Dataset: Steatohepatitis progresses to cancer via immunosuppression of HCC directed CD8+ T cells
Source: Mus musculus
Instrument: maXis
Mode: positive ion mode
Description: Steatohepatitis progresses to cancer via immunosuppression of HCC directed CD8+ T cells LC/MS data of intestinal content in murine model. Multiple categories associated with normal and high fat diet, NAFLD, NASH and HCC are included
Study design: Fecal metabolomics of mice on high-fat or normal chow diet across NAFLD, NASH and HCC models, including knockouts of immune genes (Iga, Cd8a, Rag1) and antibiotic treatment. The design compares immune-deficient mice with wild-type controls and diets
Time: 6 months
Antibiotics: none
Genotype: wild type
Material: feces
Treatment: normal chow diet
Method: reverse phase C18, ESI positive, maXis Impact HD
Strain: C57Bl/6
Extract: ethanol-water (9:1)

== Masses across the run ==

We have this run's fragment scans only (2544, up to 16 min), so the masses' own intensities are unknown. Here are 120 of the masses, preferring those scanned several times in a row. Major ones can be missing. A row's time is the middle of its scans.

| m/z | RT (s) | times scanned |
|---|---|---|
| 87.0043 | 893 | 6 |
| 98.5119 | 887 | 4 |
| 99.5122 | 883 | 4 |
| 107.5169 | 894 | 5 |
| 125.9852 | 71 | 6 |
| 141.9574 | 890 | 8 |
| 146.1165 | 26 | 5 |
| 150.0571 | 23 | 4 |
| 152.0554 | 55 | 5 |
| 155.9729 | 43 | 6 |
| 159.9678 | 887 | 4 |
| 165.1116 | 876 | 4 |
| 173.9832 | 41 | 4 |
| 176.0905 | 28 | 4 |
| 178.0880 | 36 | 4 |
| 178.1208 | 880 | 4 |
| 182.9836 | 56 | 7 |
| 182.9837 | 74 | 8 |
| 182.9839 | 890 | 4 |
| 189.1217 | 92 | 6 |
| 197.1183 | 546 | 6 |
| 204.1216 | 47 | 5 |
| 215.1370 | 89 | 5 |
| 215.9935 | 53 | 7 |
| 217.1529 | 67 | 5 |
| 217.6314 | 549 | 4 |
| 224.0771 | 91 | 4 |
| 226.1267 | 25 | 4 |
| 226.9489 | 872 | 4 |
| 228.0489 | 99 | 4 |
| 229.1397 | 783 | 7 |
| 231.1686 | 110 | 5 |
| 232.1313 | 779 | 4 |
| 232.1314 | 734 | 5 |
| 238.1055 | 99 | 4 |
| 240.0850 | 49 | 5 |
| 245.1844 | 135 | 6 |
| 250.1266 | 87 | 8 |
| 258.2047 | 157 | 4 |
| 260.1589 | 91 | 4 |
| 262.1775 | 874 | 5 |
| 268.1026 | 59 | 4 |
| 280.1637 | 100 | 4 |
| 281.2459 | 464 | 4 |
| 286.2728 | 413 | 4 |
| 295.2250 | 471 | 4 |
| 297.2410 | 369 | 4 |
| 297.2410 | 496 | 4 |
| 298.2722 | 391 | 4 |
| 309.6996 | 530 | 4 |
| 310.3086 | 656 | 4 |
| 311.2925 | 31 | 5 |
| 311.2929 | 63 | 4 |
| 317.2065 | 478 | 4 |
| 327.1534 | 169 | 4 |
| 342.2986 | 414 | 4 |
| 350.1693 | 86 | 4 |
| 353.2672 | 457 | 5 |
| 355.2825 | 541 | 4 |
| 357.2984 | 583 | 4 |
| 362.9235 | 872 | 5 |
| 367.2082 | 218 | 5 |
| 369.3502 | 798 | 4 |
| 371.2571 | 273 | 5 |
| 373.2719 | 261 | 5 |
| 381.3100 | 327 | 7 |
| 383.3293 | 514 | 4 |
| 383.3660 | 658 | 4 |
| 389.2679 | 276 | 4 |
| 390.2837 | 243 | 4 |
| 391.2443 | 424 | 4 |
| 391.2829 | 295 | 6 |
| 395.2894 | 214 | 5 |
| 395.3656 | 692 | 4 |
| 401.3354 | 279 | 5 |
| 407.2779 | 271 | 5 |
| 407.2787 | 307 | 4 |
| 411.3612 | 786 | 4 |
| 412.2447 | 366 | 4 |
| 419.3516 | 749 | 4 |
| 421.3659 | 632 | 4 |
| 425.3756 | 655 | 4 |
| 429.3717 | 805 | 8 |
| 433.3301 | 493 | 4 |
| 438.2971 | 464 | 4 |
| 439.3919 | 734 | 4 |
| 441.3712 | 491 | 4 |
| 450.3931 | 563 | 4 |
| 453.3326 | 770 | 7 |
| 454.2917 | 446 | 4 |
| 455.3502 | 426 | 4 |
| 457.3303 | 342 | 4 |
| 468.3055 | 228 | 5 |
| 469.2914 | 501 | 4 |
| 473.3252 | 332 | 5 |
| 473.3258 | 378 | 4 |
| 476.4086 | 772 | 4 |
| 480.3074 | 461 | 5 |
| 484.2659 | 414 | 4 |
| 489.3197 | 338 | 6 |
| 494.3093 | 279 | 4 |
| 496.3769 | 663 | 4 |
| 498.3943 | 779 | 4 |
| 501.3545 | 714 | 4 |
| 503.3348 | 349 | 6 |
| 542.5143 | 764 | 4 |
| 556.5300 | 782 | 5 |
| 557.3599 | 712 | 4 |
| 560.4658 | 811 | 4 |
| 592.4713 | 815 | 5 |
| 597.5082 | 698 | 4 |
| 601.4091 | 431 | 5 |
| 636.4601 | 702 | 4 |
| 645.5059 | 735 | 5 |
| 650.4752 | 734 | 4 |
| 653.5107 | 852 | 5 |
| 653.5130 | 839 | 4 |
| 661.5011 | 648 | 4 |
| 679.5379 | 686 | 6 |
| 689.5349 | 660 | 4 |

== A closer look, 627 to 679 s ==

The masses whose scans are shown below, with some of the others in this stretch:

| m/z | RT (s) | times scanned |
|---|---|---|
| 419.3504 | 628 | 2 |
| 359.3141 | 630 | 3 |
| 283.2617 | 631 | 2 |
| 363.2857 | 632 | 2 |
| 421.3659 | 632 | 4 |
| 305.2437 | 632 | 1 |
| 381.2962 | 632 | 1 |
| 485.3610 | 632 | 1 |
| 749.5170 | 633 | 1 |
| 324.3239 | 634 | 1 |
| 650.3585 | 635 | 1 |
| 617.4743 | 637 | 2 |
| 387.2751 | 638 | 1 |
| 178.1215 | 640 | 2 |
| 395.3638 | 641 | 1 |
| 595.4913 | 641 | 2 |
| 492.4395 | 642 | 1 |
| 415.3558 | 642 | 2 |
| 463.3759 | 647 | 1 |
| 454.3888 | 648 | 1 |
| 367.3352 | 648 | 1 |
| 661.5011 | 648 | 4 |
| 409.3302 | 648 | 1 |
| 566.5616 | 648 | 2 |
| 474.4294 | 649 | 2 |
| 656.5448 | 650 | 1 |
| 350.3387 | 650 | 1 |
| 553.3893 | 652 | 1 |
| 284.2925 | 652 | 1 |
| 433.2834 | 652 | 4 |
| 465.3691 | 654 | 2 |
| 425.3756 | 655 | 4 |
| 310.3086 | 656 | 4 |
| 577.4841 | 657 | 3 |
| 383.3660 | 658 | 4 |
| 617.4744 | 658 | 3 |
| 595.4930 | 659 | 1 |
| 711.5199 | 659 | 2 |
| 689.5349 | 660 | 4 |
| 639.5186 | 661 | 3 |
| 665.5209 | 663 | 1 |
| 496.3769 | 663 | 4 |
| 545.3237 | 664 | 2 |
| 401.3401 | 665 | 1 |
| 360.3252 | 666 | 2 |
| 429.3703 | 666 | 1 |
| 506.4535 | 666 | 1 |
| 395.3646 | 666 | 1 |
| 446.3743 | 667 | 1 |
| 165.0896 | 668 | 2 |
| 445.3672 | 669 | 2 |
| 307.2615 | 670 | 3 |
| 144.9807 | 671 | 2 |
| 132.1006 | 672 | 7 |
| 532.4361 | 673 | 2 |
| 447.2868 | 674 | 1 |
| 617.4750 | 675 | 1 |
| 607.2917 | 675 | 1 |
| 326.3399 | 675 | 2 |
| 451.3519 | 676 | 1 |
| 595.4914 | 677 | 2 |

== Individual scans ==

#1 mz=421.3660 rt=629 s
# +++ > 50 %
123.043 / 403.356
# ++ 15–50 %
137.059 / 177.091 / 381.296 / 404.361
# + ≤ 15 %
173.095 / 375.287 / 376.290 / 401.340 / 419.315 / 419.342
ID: C27H49O3+; most likely C27H48O3 as [M+H]+. No structure assigned.
Peak assignments:
  m/z 123.043 C7H7O2+
  m/z 137.059 C8H9O2+
  m/z 173.095 C12H13O+
  m/z 177.091 C11H13O2+
  m/z 403.356 C27H47O2+

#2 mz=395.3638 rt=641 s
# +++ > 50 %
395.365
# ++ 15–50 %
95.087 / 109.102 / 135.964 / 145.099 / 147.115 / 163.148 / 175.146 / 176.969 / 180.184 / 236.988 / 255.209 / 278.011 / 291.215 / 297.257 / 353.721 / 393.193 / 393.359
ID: Small ions: 109.102 C8H13+.

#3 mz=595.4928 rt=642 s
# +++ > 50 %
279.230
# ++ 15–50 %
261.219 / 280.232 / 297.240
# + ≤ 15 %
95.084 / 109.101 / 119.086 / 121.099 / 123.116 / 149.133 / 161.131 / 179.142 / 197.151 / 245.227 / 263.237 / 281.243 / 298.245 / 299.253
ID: C36H67O6+; most likely C36H66O6 as [M+H]+. No structure assigned.
Structure candidates for C36H66O6 [M+H]+, most likely first:
  CCCCCCC(O)CC1OC1CCCCCCCC(=O)OC(CC=CCCCCCCCC(=O)O)CCCCCC (7%)
  none of these (93%)
Peak assignments:
  m/z 95.084 C7H11+
  m/z 109.101 C8H13+
  m/z 121.099 C9H13+
  m/z 123.116 C9H15+
  m/z 161.131 C12H17+
  m/z 179.142 C12H19O+
  m/z 197.151 C12H21O2+
  m/z 261.219 C18H29O+
  m/z 263.237 C18H31O+
  m/z 279.230 C18H31O2+
  m/z 281.243 C18H33O2+
  m/z 297.240 C18H33O3+

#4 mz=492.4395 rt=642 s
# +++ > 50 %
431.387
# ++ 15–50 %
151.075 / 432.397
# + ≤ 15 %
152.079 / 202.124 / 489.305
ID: Tentative composition C31H58NO3+.
Peak assignments:
  m/z 151.075 C9H11O2+
  m/z 431.387 C29H51O2+

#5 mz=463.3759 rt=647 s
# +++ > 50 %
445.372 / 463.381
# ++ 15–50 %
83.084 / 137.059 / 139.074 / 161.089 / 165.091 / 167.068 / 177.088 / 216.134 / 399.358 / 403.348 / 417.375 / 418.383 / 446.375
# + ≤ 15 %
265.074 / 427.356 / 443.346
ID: Precursor loses 2 H2O to 427.356, CH2O2 + H2O to 399.358.

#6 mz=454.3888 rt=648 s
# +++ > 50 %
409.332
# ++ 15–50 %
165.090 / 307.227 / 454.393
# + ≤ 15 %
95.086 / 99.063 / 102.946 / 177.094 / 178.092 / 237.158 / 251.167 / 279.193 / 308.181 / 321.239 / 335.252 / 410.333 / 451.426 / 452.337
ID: Precursor loses C2H7N to 409.332. Small ions: 95.086 C7H11+.

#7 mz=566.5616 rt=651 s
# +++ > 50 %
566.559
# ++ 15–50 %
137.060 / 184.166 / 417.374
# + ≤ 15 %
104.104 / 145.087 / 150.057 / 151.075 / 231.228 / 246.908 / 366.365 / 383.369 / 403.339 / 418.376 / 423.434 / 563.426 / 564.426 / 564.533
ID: Small ions: 151.075 C9H11O2+.

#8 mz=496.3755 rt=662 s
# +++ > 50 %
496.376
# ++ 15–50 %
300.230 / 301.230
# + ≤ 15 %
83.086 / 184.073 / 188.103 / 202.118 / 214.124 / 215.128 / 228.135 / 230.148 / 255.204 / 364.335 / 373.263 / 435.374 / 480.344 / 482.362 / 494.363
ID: Tentative composition C32H50NO3+. A better scan would help confirm this.
Peak assignments:
  m/z 83.086 C6H11+
  m/z 215.128 C14H17NO+•
  m/z 300.230 C20H30NO+
  m/z 480.344 C31H46NO3+
  m/z 482.362 C31H48NO3+
  m/z 496.376 C32H50NO3+ (precursor)

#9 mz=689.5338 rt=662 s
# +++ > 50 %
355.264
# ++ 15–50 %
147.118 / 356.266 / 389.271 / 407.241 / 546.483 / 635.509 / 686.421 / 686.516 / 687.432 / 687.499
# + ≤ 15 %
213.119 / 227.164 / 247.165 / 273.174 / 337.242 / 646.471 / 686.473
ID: Tentative composition C42H73O7+. A better scan would help confirm this.

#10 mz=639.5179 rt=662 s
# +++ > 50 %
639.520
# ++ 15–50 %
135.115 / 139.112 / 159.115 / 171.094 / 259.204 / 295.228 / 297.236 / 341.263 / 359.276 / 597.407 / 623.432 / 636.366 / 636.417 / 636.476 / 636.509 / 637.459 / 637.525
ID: Small ions: 139.112 C9H15O+.

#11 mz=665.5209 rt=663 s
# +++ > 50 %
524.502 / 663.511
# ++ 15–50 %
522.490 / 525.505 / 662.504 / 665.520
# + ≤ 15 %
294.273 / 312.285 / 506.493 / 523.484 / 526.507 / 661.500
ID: Tentatively the lipid PE-Cer 33:0;O3 (C35H73N2O7P, [M+H]+).
Peak assignments:
  m/z 312.285 C19H38NO2+
  m/z 524.502 C33H66NO3+
  m/z 665.520 C35H74N2O7P+ (precursor)

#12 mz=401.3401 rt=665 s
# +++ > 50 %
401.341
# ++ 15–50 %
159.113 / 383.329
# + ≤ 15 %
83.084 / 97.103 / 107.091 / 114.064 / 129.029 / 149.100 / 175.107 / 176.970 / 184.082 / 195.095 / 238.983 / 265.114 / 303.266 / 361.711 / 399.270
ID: Ion formula C27H45O2+; adduct and structure open.

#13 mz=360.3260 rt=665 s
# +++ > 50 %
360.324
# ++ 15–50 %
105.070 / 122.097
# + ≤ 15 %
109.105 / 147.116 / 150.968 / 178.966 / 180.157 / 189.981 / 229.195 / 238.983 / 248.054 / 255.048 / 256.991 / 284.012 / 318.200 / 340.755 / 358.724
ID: C24H42NO+; most likely C24H41NO as [M+H]+. No structure assigned.

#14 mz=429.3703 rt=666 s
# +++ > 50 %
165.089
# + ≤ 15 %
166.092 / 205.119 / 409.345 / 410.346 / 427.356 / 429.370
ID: C29H49O2+; most likely C29H48O2 as [M+H]+. No structure assigned. Class: Prenol lipids.
Structure candidates for C29H48O2 [M+H]+, most likely first:
  Cc1c(C)c2c(c(C)c1O)CCC(C)(C=CCC(C)CCCC(C)CCCC(C)C)O2 (19%)
  Cc1c(C)c2c(c(C)c1O)CCC(C)(CCCC(C)CCCC(C)CCC1CC1C)O2 (5%)
  C=C(C)C(CCC(C)CCCC(C)C)CCC1(C)CCc2c(C)c(O)c(C)c(C)c2O1 (4%)
  CCCCCCCCCCCCCC=CCC1(C)CCc2c(C)c(O)c(C)c(C)c2O1 (3%)
  none of these (69%)
Peak assignments:
  m/z 165.089 C10H13O2+
  m/z 429.370 C29H49O2+ (precursor)

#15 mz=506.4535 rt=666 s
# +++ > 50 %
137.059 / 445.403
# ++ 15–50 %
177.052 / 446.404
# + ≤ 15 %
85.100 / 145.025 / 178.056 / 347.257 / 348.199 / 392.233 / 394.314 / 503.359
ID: Tentative composition C32H60NO3+.
Peak assignments:
  m/z 85.100 C6H13+
  m/z 137.059 C8H9O2+
  m/z 445.403 C30H53O2+

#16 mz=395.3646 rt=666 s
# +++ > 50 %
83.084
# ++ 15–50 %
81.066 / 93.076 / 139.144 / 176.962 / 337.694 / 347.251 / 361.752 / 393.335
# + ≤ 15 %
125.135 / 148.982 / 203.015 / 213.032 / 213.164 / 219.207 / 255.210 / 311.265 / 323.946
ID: Small ions: 83.084 C6H11+.

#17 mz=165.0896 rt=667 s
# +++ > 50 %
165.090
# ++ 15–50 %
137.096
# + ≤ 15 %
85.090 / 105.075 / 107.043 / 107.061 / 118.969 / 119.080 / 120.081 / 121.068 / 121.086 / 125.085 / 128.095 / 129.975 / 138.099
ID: Tentative composition C10H13O2+. May be an in-source fragment.
Peak assignments:
  m/z 137.096 C9H13O+
  m/z 165.090 C10H13O2+ (precursor)

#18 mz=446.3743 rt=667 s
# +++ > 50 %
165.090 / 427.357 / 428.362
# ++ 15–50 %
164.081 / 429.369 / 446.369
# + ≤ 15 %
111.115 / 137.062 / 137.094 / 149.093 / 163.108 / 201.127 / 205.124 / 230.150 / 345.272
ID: Tentative formulas, best first: C25H53NO3P+ 0.17. Precursor loses H2O to 428.362. Small ions: 111.115 C8H15+.

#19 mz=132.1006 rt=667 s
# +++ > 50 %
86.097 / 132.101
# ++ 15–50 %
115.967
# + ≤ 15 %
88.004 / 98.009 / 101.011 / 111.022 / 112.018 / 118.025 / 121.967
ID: C6H14NO2+; most likely C6H13NO2 as [M+H]+. No structure assigned. Class: Carboxylic acids and derivatives.
Structure candidates for C6H13NO2 [M+H]+, most likely first:
  Leucine, CC(C)CC(N)C(=O)O (50%)
  Isoleucine, CCC(C)C(N)C(=O)O (7%)
  none of these (43%)
Peak assignments:
  m/z 86.097 C5H12N+
  m/z 132.101 C6H14NO2+ (precursor)

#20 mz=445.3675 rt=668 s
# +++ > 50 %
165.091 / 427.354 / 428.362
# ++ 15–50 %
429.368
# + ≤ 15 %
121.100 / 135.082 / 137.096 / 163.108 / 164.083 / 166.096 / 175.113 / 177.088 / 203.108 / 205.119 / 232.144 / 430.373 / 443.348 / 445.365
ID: Ion formula C29H49O3+; adduct and structure open. Class: Prenol lipids.
Peak assignments:
  m/z 121.100 C9H13+
  m/z 137.096 C9H13O+
  m/z 164.083 C10H12O2+•
  m/z 165.091 C10H13O2+
  m/z 427.354 C29H47O2+
  m/z 428.362 C29H48O2+•
  m/z 445.365 C29H49O3+ (precursor)

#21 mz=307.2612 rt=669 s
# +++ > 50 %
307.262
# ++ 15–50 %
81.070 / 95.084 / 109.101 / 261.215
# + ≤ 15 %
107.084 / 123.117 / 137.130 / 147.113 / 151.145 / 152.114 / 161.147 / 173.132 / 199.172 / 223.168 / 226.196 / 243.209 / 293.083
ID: Tentatively the lipid FA 18:3 ethyl ester (C20H34O2, [M+H]+).

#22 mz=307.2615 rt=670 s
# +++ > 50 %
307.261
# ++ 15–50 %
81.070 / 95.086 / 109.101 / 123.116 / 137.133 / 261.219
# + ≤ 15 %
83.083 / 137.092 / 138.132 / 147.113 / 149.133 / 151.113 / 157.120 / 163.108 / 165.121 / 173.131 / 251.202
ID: Ion formula C20H35O2+; adduct and structure open. A better scan would help confirm this.

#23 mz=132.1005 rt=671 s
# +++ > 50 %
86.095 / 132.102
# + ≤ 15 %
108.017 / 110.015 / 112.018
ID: C6H14NO2+; most likely C6H13NO2 as [M+H]+. No structure assigned. Class: Carboxylic acids and derivatives.
Structure candidates for C6H13NO2 [M+H]+, most likely first:
  Isoleucine, CCC(C)C(N)C(=O)O (11%)
  none of these (89%)
Peak assignments:
  m/z 86.095 C5H12N+
  m/z 132.102 C6H14NO2+ (precursor)

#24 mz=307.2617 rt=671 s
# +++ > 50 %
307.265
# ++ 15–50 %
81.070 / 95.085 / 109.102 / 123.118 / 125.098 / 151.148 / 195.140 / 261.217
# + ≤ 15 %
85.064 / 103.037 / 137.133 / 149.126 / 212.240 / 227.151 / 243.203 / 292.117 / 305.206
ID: Small ions: 151.148 C11H19+, 103.037 C4H7O3+, 95.085 C7H11+, 81.070 C6H9+.

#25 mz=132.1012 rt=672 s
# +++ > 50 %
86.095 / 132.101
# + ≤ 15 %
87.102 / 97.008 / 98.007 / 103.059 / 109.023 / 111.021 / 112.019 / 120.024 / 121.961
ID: [M+H]+ of C6H13NO2; a weak lead is Leucine, CC(C)CC(N)C(=O)O or something close to it. Class: Carboxylic acids and derivatives. A better scan would help confirm this.
Peak assignments:
  m/z 86.095 C5H12N+
  m/z 132.101 C6H14NO2+ (precursor)

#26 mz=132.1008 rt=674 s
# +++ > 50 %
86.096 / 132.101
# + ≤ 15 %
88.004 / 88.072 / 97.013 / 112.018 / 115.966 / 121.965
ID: C6H14NO2+; most likely C6H13NO2 as [M+H]+. No structure assigned. Class: Carboxylic acids and derivatives.
Structure candidates for C6H13NO2 [M+H]+, most likely first:
  Leucine, CC(C)CC(N)C(=O)O (13%)
  Isoleucine, CCC(C)C(N)C(=O)O (6%)
  Norleucine, CCCCC(N)C(=O)O (4%)
  none of these (77%)
Peak assignments:
  m/z 86.096 C5H12N+
  m/z 132.101 C6H14NO2+ (precursor)

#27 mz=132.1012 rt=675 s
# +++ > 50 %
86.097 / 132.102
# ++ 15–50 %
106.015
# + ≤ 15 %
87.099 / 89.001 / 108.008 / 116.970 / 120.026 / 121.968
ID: C6H14NO2+; most likely C6H13NO2 as [M+H]+. No structure assigned. Class: Carboxylic acids and derivatives. A better scan would help confirm this.
Structure candidates for C6H13NO2 [M+H]+, most likely first:
  Leucine, CC(C)CC(N)C(=O)O (47%)
  Isoleucine, CCC(C)C(N)C(=O)O (6%)
  none of these (47%)
Peak assignments:
  m/z 86.097 C5H12N+
  m/z 132.102 C6H14NO2+ (precursor)

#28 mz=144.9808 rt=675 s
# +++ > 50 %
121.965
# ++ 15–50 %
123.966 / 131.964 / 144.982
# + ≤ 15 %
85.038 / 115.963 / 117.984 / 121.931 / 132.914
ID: Likely inorganic or metal-containing ion.

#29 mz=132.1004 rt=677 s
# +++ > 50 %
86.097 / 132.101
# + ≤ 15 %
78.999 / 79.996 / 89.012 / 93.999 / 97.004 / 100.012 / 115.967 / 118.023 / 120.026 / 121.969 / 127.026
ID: [M+H]+ of C6H13NO2; a weak lead is Leucine, CC(C)CC(N)C(=O)O or something close to it. Class: Carboxylic acids and derivatives. A better scan would help confirm this.
Peak assignments:
  m/z 86.097 C5H12N+
  m/z 132.101 C6H14NO2+ (precursor)

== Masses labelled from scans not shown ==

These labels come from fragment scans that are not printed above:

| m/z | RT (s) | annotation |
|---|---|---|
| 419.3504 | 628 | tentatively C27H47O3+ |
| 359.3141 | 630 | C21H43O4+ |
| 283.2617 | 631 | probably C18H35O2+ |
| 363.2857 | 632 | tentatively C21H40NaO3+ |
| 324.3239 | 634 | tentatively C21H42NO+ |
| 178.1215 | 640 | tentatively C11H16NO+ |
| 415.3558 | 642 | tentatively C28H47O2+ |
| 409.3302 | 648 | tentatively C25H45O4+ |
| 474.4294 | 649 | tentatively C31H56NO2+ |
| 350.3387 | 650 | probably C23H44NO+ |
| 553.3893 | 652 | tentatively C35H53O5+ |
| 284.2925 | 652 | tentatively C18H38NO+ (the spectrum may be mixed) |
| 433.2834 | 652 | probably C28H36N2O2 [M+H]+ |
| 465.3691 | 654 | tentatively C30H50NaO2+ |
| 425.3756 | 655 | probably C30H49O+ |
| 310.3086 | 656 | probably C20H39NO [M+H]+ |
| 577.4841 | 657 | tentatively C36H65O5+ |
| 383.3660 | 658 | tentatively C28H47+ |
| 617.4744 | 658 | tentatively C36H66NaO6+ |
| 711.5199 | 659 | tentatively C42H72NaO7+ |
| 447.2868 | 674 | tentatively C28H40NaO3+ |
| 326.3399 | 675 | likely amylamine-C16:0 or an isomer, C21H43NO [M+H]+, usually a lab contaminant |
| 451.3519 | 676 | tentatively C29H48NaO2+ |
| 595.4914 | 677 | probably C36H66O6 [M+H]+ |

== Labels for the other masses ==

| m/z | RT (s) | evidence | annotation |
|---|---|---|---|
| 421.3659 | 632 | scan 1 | probably C27H48O3 [M+H]+ |
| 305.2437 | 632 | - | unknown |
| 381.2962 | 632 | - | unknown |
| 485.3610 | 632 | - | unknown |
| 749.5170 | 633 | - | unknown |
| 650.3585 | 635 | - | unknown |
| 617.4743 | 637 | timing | probably [M+Na]+ of the molecule that gives 595.4913 (C36H66O6) |
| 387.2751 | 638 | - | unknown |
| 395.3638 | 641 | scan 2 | unknown |
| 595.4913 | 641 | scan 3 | probably C36H66O6 [M+H]+ |
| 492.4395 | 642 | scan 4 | tentatively C31H58NO3+ |
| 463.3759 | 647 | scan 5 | unknown |
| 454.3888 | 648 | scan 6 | unknown |
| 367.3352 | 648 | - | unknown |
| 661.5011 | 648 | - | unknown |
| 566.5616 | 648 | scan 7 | unknown |
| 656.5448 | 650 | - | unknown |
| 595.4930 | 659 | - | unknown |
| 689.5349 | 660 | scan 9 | tentatively C42H73O7+ |
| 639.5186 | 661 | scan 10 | unknown |
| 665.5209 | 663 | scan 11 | tentatively PE-Cer 33:0;O3, C35H73N2O7P [M+H]+ |
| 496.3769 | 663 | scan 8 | tentatively C32H50NO3+ |
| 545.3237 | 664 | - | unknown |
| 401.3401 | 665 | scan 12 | probably C27H45O2+ |
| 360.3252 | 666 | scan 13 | probably C24H41NO [M+H]+ |
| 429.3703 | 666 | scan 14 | probably C29H48O2 [M+H]+ |
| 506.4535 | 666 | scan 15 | tentatively C32H60NO3+ |
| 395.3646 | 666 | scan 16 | unknown |
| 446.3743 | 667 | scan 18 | unknown |
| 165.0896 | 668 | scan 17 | tentatively C10H13O2+ |
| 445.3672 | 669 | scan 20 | C29H49O3+ |
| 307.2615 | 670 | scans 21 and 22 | tentatively FA 18:3 ethyl ester, C20H34O2 [M+H]+ |
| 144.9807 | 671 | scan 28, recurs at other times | probably an inorganic or metal-containing ion (perhaps background, or a peak's tail) |
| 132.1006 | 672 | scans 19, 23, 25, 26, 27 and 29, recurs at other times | tentatively Leucine or an isomer, C6H13NO2 [M+H]+ (perhaps background, or a peak's tail) |
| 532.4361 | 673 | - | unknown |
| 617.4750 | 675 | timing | probably [M+Na]+ of the molecule that gives 595.4914 (C36H66O6) |
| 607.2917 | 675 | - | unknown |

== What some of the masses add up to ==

- At 641 s, 2 masses probably come from one molecule, C36H66O6: 595.4913 [M+H]+ and 617.4743 [M+Na]+.
- At 677 s, 2 masses probably come from one molecule, C36H66O6: 595.4914 [M+H]+ and 617.4750 [M+Na]+.